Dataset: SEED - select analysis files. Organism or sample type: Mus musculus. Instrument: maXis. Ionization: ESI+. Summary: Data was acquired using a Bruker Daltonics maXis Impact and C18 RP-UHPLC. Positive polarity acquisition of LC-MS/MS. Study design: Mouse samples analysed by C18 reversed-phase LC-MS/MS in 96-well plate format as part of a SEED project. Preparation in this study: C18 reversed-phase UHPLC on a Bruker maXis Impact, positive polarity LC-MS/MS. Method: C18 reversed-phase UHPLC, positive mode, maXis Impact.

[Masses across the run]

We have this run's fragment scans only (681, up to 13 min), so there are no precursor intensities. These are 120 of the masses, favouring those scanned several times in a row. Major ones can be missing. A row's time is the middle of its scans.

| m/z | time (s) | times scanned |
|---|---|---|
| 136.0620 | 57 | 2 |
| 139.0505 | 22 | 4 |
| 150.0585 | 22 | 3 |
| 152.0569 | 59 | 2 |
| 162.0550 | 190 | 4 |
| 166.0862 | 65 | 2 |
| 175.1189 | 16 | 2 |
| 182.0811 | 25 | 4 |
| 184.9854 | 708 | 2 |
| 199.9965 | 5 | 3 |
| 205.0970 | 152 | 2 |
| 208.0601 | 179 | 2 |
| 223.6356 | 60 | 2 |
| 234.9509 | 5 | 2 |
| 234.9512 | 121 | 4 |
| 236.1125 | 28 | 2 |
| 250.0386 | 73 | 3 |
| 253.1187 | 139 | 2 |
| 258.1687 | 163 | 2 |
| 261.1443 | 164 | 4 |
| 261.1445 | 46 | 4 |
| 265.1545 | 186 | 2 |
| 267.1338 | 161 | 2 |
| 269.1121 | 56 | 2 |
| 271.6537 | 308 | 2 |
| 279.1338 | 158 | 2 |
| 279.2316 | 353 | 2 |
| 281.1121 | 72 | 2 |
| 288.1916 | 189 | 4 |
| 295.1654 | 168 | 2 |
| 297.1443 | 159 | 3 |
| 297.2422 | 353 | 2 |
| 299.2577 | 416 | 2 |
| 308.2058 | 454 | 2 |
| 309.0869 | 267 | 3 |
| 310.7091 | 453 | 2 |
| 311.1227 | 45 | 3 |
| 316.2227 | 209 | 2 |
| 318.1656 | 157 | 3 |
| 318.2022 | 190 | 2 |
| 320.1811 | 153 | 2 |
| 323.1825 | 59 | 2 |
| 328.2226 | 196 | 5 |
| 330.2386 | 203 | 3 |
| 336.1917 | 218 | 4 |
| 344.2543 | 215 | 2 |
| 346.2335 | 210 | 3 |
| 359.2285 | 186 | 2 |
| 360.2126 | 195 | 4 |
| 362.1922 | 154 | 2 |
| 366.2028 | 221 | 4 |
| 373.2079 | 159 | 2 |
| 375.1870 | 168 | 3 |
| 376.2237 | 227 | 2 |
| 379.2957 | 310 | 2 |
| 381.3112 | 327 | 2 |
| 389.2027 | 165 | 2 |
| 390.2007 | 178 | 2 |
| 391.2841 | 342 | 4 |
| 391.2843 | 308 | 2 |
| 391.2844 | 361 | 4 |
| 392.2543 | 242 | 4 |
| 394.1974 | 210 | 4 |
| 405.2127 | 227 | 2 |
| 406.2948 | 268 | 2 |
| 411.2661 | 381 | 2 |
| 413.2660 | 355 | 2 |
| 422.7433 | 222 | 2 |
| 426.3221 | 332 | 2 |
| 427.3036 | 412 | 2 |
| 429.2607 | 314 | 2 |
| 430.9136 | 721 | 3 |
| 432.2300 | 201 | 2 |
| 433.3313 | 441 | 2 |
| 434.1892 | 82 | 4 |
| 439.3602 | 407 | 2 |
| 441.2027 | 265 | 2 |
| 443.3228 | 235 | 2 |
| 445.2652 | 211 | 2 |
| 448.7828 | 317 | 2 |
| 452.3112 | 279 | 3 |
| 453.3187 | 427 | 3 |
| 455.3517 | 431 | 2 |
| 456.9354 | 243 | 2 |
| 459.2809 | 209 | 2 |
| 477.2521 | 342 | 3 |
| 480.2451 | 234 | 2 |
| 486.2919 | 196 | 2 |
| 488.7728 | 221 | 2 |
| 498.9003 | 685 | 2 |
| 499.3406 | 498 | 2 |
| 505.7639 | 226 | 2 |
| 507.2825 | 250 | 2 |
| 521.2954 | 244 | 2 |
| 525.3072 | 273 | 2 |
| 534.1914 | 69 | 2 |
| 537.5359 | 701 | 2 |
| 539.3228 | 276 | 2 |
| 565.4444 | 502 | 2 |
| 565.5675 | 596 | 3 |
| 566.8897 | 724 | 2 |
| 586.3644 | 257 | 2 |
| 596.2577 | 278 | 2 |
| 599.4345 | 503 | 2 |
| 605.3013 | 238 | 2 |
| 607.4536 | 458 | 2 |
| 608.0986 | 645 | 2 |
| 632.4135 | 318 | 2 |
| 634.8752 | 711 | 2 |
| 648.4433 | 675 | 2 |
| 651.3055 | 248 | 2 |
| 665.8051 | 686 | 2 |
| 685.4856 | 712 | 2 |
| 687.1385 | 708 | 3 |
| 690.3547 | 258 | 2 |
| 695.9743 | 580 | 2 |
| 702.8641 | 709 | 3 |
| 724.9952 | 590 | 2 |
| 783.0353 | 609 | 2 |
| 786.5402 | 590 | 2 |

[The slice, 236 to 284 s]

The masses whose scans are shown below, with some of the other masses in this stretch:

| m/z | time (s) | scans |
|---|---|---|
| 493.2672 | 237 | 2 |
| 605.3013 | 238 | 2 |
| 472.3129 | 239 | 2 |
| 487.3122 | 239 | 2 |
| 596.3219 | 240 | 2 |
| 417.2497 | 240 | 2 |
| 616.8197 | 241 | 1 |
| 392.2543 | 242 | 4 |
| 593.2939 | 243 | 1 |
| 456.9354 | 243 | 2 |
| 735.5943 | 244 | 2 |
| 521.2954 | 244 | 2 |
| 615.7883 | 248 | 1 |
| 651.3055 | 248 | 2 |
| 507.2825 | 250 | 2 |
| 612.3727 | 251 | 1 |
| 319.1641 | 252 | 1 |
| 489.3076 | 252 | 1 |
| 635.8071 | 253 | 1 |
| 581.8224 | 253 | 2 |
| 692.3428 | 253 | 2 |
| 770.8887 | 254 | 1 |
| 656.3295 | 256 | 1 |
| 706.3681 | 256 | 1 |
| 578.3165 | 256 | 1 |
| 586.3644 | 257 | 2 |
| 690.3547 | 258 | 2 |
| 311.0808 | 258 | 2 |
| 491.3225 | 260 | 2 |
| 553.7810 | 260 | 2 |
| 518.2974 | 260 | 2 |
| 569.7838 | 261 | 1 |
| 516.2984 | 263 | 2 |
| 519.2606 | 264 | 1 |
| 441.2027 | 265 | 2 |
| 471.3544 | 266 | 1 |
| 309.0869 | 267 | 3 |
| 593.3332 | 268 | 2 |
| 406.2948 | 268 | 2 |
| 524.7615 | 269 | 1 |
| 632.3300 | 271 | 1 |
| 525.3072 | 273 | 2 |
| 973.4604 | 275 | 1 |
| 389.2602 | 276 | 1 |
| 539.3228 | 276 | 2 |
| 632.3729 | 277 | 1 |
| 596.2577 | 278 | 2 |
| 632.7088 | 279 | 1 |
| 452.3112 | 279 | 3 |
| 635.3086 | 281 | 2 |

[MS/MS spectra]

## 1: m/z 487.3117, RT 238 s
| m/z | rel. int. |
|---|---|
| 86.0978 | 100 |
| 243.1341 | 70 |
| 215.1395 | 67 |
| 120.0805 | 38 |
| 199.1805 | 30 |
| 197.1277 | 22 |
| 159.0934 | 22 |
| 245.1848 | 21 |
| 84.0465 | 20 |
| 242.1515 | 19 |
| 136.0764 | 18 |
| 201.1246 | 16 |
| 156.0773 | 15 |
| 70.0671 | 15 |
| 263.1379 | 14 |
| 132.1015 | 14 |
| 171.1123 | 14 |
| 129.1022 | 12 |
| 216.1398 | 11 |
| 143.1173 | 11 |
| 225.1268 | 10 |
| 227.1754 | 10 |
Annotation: C23H43N4O7+; most likely C23H42N4O7 as [M+H]+. No structure assigned.
Annotated peaks: 243.1341 = C11H19N2O4+ | 227.1754 = C12H23N2O2+ | 215.1395 = C10H19N2O3+ | 201.1246 = C9H17N2O3+ | 199.1805 = C11H23N2O+ | 171.1123 = C8H15N2O2+ | 156.0773 = C6H10N3O2+ | 143.1173 = C7H15N2O+ | 136.0764 = C8H10NO+ | 132.1015 = C6H14NO2+ | 129.1022 = C6H13N2O+

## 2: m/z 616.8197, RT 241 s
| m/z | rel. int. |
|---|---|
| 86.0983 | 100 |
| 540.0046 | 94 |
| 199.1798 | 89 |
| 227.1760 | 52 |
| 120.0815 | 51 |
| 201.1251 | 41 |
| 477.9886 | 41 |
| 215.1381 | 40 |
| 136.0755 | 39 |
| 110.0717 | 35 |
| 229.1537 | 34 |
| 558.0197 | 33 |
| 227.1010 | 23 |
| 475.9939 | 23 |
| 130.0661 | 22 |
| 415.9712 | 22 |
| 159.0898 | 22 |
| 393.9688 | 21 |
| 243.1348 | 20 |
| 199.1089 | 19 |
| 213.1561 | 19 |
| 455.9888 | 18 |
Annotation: Small ions: 136.0755 C8H10NO+, 110.0717 C5H8N3+.

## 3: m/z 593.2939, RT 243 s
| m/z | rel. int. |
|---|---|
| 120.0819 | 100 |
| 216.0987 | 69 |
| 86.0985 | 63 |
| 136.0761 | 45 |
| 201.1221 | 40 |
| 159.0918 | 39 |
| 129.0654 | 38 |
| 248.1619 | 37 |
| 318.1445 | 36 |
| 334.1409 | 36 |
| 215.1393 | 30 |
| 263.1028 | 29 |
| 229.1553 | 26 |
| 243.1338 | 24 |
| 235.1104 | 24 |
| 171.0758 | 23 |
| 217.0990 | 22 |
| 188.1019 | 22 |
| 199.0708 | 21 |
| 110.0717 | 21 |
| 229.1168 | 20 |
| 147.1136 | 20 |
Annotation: Small ions: 159.0918 C10H11N2+, 136.0761 C8H10NO+, 110.0717 C5H8N3+.

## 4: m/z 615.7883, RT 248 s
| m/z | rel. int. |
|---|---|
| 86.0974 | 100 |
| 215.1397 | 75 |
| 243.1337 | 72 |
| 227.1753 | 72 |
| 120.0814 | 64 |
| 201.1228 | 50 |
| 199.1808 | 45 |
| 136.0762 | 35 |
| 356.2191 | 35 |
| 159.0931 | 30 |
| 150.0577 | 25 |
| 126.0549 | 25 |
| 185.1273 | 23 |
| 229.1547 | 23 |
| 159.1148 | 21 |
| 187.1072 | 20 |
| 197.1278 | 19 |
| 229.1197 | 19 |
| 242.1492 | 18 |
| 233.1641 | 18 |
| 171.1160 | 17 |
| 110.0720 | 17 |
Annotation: Small ions: 136.0762 C8H10NO+, 126.0549 C6H8NO2+.

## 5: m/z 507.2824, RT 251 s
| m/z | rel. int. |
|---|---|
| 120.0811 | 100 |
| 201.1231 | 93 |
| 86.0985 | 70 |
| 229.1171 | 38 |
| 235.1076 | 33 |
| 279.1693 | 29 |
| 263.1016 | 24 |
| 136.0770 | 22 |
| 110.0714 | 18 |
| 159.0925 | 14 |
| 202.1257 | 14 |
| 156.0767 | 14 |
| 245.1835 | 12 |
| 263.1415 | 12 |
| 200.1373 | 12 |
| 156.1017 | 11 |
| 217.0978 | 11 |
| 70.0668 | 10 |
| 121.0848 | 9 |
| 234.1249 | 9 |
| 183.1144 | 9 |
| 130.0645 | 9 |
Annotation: C25H39N4O7+; most likely C25H38N4O7 as [M+H]+. No structure assigned.
Annotated peaks: 263.1415 = C17H17N3+• | 235.1076 = C12H15N2O3+ | 234.1249 = C12H16N3O2+ | 217.0978 = C12H13N2O2+ | 201.1231 = C9H17N2O3+ | 159.0925 = C10H11N2+ | 156.1017 = C8H14NO2+ | 156.0767 = C6H10N3O2+ | 130.0645 = C9H8N+ | 110.0714 = C5H8N3+

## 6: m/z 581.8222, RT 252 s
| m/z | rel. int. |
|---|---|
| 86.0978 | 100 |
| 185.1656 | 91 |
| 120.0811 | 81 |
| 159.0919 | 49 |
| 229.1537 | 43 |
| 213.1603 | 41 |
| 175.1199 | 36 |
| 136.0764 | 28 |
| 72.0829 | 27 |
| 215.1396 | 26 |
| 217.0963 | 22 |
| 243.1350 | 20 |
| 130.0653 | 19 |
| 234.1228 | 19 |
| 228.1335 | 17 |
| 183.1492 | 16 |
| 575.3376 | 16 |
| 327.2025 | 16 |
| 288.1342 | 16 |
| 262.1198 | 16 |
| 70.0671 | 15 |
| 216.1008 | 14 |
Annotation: Small ions: 159.0919 C10H11N2+, 136.0764 C8H10NO+, 130.0653 C9H8N+.

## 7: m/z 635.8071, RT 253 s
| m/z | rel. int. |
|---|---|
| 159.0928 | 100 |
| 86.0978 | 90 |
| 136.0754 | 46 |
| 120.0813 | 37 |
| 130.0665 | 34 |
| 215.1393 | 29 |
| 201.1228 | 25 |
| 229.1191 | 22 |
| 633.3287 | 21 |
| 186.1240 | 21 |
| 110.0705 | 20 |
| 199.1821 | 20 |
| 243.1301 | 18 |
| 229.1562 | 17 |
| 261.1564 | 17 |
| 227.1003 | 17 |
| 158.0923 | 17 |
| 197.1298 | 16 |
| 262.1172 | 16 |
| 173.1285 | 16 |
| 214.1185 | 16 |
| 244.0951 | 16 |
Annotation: Small ions: 173.1285 C8H17N2O2+, 158.0923 C6H12N3O2+.

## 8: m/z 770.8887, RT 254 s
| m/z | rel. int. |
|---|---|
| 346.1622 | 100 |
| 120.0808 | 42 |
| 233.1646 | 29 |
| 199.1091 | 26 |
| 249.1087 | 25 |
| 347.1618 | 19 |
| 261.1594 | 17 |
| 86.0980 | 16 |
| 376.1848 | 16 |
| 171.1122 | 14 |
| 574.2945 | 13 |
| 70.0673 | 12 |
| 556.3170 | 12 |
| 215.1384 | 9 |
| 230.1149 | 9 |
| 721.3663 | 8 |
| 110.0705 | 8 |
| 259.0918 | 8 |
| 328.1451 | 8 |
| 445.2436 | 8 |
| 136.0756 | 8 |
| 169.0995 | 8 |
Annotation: Small ions: 136.0756 C8H10NO+.

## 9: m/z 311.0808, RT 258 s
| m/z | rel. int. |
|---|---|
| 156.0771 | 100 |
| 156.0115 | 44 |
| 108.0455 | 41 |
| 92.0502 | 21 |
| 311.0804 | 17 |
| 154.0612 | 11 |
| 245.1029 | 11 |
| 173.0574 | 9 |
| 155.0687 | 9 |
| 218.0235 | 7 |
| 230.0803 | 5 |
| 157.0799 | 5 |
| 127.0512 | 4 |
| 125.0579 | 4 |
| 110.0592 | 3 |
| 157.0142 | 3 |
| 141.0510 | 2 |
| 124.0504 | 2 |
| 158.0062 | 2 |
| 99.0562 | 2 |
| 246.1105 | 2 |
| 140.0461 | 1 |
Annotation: [M+H]+ of C12H14N4O4S, probably Sulfadimethoxine, COc1cc(NS(=O)(=O)c2ccc(N)cc2)nc(OC)n1. Likely class: Benzene and substituted derivatives.
Possible structures for C12H14N4O4S [M+H]+ (probability): Sulfadimethoxine, COc1cc(NS(=O)(=O)c2ccc(N)cc2)nc(OC)n1, p=0.79 | sulphamoprine, COc1cc(OC)nc(NS(=O)(=O)c2ccc(N)cc2)n1, p=0.09 | Sulfadoxine, COc1ncnc(NS(=O)(=O)c2ccc(N)cc2)c1OC, p=0.05 | other, p=0.07
Annotated peaks: 311.0804 = C12H15N4O4S+ (precursor) | 245.1029 = C12H13N4O2+ (loss of H2O2S) | 218.0235 = C6H8N3O4S+ from *S(=O)(=O)Nc1cc(OC)nc(OC)n1 | 156.0771 = C6H10N3O2+ from *Nc1cc(OC)nc(OC)n1 | 156.0115 = C6H6NO2S+ from *S(=O)(=O)c1ccc(N)cc1 | 154.0612 = C6H8N3O2+ from *Nc1cc(OC)nc(OC)n1 | 127.0512 = C5H7N2O2+ | 108.0455 = C6H6NO+ | 92.0502 = C6H6N+ from *c1ccc(N)cc1

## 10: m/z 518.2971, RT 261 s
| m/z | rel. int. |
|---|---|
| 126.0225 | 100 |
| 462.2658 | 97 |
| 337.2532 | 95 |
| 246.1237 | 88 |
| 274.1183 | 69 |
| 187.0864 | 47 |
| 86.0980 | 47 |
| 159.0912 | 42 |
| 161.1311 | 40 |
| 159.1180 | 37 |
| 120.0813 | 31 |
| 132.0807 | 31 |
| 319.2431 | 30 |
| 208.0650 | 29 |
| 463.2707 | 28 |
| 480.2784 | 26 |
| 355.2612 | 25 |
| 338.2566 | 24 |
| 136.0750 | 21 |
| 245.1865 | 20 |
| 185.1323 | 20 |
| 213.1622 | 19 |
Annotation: Small ions: 132.0807 C9H10N+.

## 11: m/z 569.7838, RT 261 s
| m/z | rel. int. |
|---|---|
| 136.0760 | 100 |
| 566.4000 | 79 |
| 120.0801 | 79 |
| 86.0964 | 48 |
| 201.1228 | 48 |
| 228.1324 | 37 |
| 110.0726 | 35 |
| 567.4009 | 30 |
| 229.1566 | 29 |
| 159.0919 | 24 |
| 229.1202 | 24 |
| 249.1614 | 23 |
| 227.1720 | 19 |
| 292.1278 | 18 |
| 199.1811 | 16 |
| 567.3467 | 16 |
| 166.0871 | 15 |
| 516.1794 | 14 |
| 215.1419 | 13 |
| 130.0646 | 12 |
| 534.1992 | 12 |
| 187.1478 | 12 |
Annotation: Small ions: 159.0919 C10H11N2+, 136.0760 C8H10NO+, 86.0964 C5H12N+.

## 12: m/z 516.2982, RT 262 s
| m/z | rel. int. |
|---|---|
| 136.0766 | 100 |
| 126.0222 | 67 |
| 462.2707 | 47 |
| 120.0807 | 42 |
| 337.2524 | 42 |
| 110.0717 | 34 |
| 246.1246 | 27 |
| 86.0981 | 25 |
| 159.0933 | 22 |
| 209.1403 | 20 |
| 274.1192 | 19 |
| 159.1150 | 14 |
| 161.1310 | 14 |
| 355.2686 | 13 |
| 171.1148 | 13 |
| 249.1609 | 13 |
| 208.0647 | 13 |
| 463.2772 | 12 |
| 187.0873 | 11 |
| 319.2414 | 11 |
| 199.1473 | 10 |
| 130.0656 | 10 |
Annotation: [M+H]+ of C26H45NO7S; probably taurohyocholic acid, CC(CCC(=O)NCCS(=O)(=O)O)C1CCC2C3C(O)C(O)C4CC(O)CCC4(C)C3CCC12C or a near isomer. Likely class: Steroids and steroid derivatives.
Possible structures for C26H45NO7S [M+H]+ (probability): taurohyocholic acid, CC(CCC(=O)NCCS(=O)(=O)O)C1CCC2C3C(O)C(O)C4CC(O)CCC4(C)C3CCC12C, p=0.17 | CC(CCC(=O)NCCS(=O)(=O)O)C1CCC2C3(O)CCC4CC(O)CCC4(C)C3CC(O)C12C, p=0.07 | other, p=0.76
Annotated peaks: 463.2772 = C26H41NO4S+• | 337.2524 = C24H33O+ | 246.1246 = C15H18O3+• | 208.0647 = C7H14NO4S+ | 136.0766 = C8H10NO+ | 130.0656 = C9H8N+ | 126.0222 = C2H8NO3S+

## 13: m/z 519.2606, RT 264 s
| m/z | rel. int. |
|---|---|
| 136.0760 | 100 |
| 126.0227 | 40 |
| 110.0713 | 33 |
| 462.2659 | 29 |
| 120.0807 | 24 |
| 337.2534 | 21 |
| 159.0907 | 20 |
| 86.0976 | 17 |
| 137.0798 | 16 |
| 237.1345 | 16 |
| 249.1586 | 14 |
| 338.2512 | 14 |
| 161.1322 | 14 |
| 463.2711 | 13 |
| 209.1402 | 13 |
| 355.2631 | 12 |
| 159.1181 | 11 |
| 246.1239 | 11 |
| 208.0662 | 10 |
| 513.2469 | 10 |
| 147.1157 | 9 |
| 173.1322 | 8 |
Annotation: Small ions: 173.1322 C13H17+, 136.0760 C8H10NO+, 110.0713 C5H8N3+.

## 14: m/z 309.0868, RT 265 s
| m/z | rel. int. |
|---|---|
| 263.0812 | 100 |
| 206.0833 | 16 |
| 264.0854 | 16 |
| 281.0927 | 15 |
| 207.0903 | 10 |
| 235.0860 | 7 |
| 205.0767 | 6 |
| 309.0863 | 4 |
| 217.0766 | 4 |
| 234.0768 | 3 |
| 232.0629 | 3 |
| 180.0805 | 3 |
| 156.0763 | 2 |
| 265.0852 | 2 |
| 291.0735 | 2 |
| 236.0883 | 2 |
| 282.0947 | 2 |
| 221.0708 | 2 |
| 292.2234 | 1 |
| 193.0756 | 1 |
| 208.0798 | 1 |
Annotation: [M+H]+ of C17H12N2O4, probably Flazin, O=C(O)c1cc2c([nH]c3ccccc32)c(-c2ccc(CO)o2)n1. Likely class: Harmala alkaloids.
Possible structures for C17H12N2O4 [M+H]+ (probability): Flazin, O=C(O)c1cc2c([nH]c3ccccc32)c(-c2ccc(CO)o2)n1, p=0.81 | other, p=0.19
Annotated peaks: 309.0863 = C17H13N2O4+ (precursor) | 281.0927 = C16H13N2O3+ (loss of CO) | 263.0812 = C16H11N2O2+ (loss of CH2O2) | 235.0860 = C15H11N2O+ (loss of C2H2O3) | 217.0766 = C15H9N2+ (loss of C2H4O4) | 206.0833 = C14H10N2+• | 205.0767 = C14H9N2+

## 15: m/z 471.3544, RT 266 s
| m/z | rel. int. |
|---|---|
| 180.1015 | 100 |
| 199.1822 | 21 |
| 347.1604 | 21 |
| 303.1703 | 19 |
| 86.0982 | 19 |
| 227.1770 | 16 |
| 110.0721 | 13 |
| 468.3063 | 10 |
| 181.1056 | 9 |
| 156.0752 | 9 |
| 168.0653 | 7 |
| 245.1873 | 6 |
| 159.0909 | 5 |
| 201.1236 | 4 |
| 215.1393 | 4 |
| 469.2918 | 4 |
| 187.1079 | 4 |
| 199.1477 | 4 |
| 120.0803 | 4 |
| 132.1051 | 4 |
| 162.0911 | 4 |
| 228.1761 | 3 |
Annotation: C24H47N4O5+; most likely C24H46N4O5 as [M+H]+. No structure assigned. A better scan would help confirm this.
Annotated peaks: 245.1873 = C12H25N2O3+ | 215.1393 = C10H19N2O3+ | 201.1236 = C9H17N2O3+ | 187.1079 = C8H15N2O3+ | 180.1015 = C10H14NO2+ | 168.0653 = C8H10NO3+ | 159.0909 = C10H11N2+ | 110.0721 = C5H8N3+

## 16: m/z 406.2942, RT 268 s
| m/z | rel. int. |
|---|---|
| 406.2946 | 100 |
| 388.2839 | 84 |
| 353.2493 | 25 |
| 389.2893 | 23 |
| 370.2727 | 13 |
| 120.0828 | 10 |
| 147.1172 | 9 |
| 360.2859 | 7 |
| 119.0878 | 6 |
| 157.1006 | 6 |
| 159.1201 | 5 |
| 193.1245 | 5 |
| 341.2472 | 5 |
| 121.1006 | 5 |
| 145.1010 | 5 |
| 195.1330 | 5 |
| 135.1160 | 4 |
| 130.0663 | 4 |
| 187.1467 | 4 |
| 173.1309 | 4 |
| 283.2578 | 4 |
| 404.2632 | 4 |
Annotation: Ion formula probably C24H40NO4+. A better scan would help confirm this.

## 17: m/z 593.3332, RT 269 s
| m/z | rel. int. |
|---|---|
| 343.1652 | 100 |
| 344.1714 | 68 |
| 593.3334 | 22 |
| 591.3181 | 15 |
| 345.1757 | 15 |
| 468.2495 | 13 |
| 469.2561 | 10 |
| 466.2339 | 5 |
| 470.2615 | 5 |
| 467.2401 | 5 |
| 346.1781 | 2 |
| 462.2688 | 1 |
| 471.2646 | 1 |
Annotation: C33H45N4O6+; most likely C33H44N4O6 as [M+H]+. No structure assigned. Likely class: Tetrapyrroles and derivatives.
Possible structures for C33H44N4O6 [M+H]+ (probability): CCC1=C(C)C(=O)NC1CC1=NC(=Cc2[nH]c(CC3NC(=O)C(CC)C3C)c(C)c2CCC(=O)O)C(CCC(=O)O)=C1C (in silico), p=0.12 | CCC=C(C)C(Cc1[nH]c(C=C2N=C(CC3NC(=O)C(C)=C3CC)C(C)=C2CCC(=O)O)c(CCC(=O)O)c1C)NC=O, p=0.04 | other, p=0.84
Annotated peaks: 593.3334 = C33H45N4O6+ (precursor) | 468.2495 = C26H34N3O5+ | 466.2339 = C26H32N3O5+ | 343.1652 = C19H23N2O4+

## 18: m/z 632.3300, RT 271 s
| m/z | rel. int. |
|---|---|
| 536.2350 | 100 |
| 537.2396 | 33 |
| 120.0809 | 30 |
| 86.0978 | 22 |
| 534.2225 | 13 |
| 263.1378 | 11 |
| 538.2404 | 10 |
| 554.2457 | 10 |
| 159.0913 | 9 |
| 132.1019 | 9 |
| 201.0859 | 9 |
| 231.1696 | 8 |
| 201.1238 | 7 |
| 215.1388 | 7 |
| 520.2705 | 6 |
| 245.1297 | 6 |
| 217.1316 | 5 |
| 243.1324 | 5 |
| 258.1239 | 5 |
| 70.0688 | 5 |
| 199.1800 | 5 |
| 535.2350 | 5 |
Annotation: Small ions: 132.1019 C6H14NO2+.

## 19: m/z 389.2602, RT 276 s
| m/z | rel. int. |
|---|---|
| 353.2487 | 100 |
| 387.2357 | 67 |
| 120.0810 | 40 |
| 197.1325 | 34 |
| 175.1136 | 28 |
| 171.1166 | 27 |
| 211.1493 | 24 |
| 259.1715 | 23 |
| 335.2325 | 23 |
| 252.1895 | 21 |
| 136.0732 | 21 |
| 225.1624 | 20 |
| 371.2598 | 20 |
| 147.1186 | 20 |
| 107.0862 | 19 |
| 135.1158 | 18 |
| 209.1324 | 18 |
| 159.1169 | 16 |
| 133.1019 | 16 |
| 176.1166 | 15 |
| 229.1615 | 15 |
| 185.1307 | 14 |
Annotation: Small ions: 159.1169 C12H15+, 133.1019 C10H13+.

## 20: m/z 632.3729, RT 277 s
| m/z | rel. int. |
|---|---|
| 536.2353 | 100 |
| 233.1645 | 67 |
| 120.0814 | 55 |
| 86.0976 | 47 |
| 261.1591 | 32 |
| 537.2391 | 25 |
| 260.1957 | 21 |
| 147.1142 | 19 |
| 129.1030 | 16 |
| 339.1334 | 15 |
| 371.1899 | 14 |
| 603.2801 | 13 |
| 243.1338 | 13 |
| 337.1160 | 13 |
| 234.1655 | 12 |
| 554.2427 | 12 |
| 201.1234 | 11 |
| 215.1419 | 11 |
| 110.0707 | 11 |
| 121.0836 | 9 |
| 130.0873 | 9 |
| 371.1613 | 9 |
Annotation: Unassigned.

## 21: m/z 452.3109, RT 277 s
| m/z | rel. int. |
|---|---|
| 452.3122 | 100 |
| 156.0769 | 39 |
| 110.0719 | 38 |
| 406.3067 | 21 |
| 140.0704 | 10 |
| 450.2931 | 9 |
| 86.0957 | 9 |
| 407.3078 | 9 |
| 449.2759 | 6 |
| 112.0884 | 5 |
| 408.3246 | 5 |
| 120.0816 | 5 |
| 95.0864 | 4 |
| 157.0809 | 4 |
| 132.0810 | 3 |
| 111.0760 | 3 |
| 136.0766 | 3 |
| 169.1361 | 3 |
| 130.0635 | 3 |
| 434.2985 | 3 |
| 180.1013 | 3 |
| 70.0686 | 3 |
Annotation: C24H42N3O5+; most likely C24H41N3O5 as [M+H]+. No structure assigned. Likely class: Carboxylic acids and derivatives.
Possible structures for C24H41N3O5 [M+H]+ (probability): O=C(O)CCCCCCCCCCCCCCCCC(=O)NC(Cc1cnc[nH]1)C(=O)O (in silico), p=0.12 | O=C(CCCCCCCC1OC1CCCCCCCCO)NC(Cc1cnc[nH]1)C(=O)O (in silico), p=0.04 | other, p=0.84
Annotated peaks: 452.3122 = C24H42N3O5+ (precursor) | 406.3067 = C23H40N3O3+ (loss of CH2O2) | 180.1013 = C10H14NO2+ | 156.0769 = C6H10N3O2+ | 140.0704 = C7H10NO2+ | 136.0766 = C8H10NO+ | 132.0810 = C9H10N+ | 110.0719 = C5H8N3+ | 95.0864 = C7H11+ | 86.0957 = C5H12N+

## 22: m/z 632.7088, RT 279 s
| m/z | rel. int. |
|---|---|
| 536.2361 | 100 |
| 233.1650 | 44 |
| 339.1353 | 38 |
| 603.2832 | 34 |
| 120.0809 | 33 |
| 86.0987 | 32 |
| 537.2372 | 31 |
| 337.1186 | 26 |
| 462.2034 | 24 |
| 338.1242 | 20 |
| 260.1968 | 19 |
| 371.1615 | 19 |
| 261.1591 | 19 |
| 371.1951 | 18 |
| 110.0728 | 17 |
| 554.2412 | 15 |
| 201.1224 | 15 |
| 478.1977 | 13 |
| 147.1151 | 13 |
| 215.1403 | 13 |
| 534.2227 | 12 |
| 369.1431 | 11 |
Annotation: Unassigned.

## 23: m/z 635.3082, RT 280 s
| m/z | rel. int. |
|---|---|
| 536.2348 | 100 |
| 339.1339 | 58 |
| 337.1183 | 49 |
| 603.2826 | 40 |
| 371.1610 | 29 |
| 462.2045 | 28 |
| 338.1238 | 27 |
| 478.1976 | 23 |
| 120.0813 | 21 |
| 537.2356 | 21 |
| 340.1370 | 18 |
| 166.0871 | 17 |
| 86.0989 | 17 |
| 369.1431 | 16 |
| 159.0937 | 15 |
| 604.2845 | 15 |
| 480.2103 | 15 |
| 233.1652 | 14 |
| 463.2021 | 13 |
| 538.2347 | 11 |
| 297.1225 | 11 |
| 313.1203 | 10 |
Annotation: C34H43N4O8+; most likely C34H42N4O8 as [M+H]+. No structure assigned. Likely class: Tetrapyrroles and derivatives. A better scan would help confirm this.
Possible structures for C34H42N4O8 [M+H]+ (probability): CCC1=C(C)C(Cc2[nH]c(C3c4[nH]c(CC5NC(=O)C(C)=C5CCO)c(C)c4C(=O)C3C(=O)OC)c(CCC(=O)O)c2C)NC1=O (in silico), p=0.17 | other, p=0.83
Annotated peaks: 603.2826 = C33H39N4O7+ (loss of CH4O) | 538.2347 = C32H32N3O5+ | 478.1976 = C26H28N3O6+ | 371.1610 = C20H23N2O5+ | 369.1431 = C17H23NO8+• | 339.1339 = C19H19N2O4+ | 338.1238 = C16H20NO7+ | 337.1183 = C19H17N2O4+ | 233.1652 = C14H21N2O+ | 166.0871 = C9H12NO2+

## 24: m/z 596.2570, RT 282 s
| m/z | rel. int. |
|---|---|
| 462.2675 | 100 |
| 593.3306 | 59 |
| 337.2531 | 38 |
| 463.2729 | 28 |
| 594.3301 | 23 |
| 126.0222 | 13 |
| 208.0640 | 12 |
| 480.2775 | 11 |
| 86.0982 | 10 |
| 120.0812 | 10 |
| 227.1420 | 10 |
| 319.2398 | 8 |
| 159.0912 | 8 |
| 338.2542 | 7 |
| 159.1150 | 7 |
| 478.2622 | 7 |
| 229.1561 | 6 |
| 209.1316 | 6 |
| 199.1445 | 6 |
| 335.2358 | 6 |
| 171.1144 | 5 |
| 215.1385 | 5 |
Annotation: The ion is C26H46NO10S2+.

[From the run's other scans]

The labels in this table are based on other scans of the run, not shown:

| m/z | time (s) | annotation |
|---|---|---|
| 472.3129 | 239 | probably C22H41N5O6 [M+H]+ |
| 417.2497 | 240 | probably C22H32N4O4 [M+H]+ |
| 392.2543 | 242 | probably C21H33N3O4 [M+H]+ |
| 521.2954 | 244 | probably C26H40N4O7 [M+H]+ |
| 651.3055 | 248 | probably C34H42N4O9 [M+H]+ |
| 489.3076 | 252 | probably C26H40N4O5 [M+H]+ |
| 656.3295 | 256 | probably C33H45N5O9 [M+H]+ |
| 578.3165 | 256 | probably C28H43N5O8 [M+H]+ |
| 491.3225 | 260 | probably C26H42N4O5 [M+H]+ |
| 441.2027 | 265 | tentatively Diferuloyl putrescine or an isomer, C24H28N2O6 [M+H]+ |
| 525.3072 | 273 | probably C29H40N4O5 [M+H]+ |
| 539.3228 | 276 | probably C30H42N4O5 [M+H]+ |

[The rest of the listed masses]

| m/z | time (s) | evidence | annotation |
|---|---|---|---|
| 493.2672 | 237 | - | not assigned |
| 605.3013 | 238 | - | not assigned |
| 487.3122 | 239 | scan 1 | probably C23H42N4O7 [M+H]+ |
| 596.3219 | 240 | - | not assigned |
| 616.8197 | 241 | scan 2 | not assigned |
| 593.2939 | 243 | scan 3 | not assigned |
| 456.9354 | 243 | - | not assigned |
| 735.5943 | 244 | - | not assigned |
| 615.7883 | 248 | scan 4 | not assigned |
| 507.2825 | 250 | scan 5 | probably C25H38N4O7 [M+H]+ |
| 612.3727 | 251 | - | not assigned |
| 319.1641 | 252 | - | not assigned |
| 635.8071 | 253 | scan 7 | not assigned |
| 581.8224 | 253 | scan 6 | not assigned |
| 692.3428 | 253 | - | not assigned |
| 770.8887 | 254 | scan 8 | not assigned |
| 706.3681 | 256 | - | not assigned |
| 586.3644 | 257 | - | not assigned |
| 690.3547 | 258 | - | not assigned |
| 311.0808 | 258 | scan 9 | likely Sulfadimethoxine, C12H14N4O4S [M+H]+, often an added standard |
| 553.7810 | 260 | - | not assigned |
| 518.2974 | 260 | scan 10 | not assigned |
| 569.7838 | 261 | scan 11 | not assigned |
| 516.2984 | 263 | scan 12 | likely taurohyocholic acid or an isomer, C26H45NO7S [M+H]+ |
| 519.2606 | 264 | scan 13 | not assigned |
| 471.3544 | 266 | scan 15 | probably C24H46N4O5 [M+H]+ |
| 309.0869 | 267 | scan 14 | likely Flazin, C17H12N2O4 [M+H]+ |
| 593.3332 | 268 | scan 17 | probably C33H44N4O6 [M+H]+ |
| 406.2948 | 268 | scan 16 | tentatively C24H40NO4+ |
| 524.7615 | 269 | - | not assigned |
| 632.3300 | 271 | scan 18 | not assigned |
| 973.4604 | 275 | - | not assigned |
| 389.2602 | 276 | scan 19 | not assigned |
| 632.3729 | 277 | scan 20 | not assigned |
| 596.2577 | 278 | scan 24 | probably C26H46NO10S2+ |
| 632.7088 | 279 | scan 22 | not assigned |
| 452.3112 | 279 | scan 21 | probably C24H41N3O5 [M+H]+ |
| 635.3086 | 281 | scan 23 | probably C34H42N4O8 [M+H]+ |